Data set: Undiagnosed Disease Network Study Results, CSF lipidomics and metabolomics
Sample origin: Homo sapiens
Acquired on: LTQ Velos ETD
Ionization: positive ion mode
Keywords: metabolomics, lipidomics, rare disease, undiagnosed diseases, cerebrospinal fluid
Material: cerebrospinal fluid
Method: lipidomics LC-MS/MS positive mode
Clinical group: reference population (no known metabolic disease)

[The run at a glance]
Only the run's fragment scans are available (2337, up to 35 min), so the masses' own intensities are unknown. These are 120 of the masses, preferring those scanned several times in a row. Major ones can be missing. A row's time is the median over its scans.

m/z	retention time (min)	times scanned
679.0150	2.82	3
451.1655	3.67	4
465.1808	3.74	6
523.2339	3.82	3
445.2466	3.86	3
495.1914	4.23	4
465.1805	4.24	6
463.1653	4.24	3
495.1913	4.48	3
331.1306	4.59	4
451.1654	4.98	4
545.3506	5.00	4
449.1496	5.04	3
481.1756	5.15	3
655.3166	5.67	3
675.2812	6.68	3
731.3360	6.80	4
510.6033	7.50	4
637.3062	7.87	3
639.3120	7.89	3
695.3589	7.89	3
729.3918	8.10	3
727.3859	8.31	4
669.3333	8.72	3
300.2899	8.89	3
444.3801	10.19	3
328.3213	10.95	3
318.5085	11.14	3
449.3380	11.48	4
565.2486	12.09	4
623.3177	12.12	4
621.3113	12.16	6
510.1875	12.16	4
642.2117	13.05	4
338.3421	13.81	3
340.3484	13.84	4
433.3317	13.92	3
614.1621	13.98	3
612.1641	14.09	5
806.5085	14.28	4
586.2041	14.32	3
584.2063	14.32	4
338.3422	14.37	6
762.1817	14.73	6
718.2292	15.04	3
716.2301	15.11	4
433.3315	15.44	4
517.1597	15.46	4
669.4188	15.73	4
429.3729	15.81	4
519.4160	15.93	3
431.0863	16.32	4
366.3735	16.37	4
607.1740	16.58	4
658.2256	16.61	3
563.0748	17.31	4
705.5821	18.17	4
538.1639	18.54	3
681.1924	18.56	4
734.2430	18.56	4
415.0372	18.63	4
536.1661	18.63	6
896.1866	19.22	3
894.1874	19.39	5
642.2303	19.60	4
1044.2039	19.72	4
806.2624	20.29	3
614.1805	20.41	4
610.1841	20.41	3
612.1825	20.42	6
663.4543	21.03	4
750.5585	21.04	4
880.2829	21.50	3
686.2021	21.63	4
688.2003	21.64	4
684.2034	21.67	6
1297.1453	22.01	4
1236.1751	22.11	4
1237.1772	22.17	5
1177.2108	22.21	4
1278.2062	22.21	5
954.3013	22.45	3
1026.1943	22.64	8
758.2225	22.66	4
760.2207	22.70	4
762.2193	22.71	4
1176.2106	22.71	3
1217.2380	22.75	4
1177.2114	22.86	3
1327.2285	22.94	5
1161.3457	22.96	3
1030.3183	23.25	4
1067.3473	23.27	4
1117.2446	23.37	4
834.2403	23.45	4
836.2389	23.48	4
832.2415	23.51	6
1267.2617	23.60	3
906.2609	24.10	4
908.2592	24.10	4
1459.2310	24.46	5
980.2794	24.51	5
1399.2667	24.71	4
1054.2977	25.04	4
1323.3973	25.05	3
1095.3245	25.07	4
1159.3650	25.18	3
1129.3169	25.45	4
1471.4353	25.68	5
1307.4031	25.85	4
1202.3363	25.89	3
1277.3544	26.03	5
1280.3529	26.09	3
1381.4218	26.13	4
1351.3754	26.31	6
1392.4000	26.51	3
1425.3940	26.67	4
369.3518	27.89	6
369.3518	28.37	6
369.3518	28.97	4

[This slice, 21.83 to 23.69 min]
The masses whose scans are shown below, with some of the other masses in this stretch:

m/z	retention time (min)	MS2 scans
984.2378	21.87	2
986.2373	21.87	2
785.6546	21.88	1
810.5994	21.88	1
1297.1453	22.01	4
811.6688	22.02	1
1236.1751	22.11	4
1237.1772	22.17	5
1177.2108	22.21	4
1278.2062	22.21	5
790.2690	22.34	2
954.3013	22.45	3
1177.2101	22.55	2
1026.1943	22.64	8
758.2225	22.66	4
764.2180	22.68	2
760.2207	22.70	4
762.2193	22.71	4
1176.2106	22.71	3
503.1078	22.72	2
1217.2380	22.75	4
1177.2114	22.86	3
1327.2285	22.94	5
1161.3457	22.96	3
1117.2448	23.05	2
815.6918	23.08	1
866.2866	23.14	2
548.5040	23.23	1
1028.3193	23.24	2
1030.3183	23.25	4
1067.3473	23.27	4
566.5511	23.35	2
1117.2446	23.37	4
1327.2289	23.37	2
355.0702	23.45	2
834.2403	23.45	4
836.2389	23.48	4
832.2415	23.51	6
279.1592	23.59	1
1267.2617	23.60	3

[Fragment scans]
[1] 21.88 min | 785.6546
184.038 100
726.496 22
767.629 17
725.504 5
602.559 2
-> Tentative composition C45H90N2O6P+. This scan alone may not settle the call.

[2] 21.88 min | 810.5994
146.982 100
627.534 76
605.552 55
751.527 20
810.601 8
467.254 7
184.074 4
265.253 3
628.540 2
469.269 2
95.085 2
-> Composition C44H86NNaO8P+; not identified further. This scan alone may not settle the call. Estimated probability 0.92.
Annotated peaks:
- 810.601 = C44H86NNaO8P+ precursor
- 751.527 = C41H77NaO8P+ loss of C3H9N
- 605.552 = C39H73O4+
- 467.254 = C23H41NaO6P+
- 146.982 = C2H5NaO4P+

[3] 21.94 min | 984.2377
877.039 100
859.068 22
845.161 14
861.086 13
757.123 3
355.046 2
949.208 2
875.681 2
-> Likely siloxane background ion. This scan alone may not settle the call. Estimated probability 0.93.

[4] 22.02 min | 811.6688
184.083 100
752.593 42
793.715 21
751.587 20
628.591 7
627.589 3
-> Tentative composition C47H92N2O6P+. This scan alone may not settle the call.

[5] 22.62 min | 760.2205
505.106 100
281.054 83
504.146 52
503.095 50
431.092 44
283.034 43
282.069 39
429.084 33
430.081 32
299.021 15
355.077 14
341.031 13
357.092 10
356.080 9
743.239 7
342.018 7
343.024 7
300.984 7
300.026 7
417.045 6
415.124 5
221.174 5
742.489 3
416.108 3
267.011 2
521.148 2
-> Likely siloxane background ion. This scan alone may not settle the call. Estimated probability 0.93.

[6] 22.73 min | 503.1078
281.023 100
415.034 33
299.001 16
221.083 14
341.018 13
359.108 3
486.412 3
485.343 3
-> Likely siloxane background ion. This scan alone may not settle the call. Estimated probability 0.93.

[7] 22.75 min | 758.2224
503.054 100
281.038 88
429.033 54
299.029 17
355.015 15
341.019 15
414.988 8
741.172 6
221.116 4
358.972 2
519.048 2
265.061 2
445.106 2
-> Likely siloxane background ion. This scan alone may not settle the call. Estimated probability 0.93.

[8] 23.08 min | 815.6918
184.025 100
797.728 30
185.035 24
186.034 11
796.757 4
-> Tentative composition C47H94N2O6P+. What was isolated is the M+2 isotope of that ion.

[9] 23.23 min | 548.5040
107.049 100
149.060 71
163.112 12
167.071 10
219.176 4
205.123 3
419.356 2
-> [M+NH4]+ of C35H62O3; probably Irganox 1076, CCCCCCCCCCCCCCCCCCOC(=O)CCc1cc(C(C)(C)C)c(O)c(C(C)(C)C)c1 or a near isomer. Estimated probability 0.81.
Annotated peaks:
- 167.071 = C9H11O3+
- 163.112 = C11H15O+
- 149.060 = C9H9O2+
- 107.049 = C7H7O+

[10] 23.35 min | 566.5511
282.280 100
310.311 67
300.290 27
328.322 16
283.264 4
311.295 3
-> Likely formula C36H71NO3 ([M+H]+, ion C36H72NO3+). Estimated probability 0.99.
Annotated peaks:
- 328.322 = C20H42NO2+
- 310.311 = C20H40NO+
- 300.290 = C18H38NO2+
- 283.264 = C18H35O2+
- 282.280 = C18H36NO+
Structure candidates for C36H71NO3 [M+H]+, most likely first:
- N-hexadecanoyl-N-(2-hydroxyethyl)octadecanamide, CCCCCCCCCCCCCCCCCC(=O)N(CCO)C(=O)CCCCCCCCCCCCCCC: 6%
- CCCCCCCCCCCCCCCCCC(=O)NCCOC(=O)CCCCCCCCCCCCCCC (in silico): 3%
- CCCCCCCCCCCCCCCCCC(=O)OCCNC(=O)CCCCCCCCCCCCCCC (in silico): 3%
- other: 88%

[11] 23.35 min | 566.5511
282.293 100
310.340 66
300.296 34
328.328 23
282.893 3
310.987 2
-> Tentative composition C36H72NO3+. Much of the strong signal is not assigned to this ion.

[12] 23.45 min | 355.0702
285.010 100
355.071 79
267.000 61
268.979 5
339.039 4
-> Likely siloxane background ion. Estimated probability 0.95.

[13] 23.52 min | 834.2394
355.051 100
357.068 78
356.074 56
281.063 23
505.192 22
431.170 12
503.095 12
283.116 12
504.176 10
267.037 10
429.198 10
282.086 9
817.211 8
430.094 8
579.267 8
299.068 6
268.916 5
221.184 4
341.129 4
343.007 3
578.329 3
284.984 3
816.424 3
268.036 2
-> Likely siloxane background ion. This scan alone may not settle the call. Estimated probability 0.93.

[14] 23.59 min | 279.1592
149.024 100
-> Likely formula C16H22O4 ([M+H]+, ion C16H23O4+). Estimated probability 0.85.
Annotated peaks:
- 149.024 = C8H5O3+

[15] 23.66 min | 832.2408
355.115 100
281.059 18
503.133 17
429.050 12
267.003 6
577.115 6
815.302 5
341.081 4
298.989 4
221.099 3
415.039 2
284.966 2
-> Likely siloxane background ion. This scan alone may not settle the call. Estimated probability 0.93.

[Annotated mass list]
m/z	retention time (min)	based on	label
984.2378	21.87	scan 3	probably a siloxane background ion
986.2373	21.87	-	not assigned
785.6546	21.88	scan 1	tentatively C45H90N2O6P+
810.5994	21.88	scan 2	probably C44H86NNaO8P+
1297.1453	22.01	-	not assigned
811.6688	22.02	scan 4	tentatively C47H92N2O6P+
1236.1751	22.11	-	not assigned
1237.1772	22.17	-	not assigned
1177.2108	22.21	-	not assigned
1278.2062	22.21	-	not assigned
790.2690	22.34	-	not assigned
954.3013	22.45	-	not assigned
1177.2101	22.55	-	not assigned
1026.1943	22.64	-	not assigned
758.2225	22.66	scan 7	probably a siloxane background ion
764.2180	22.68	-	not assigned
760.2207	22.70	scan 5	probably a siloxane background ion
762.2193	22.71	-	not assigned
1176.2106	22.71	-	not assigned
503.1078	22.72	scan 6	probably a siloxane background ion
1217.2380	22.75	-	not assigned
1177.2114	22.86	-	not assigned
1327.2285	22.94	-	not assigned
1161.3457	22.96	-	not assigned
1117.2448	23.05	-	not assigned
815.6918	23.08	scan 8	perhaps an isotope peak of C47H94N2O6P+
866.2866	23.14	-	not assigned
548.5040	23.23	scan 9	likely Irganox 1076 or an isomer, C35H62O3 [M+NH4]+, usually a lab contaminant
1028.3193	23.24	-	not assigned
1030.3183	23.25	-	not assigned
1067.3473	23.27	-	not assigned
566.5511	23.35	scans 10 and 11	probably C36H71NO3 [M+H]+
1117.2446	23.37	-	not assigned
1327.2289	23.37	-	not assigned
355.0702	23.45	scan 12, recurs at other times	probably a siloxane background ion (perhaps background, or a peak's tail)
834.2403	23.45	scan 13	probably a siloxane background ion
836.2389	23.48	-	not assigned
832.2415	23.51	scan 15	probably a siloxane background ion
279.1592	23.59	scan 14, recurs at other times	probably C16H22O4 [M+H]+ (perhaps background, or a peak's tail)
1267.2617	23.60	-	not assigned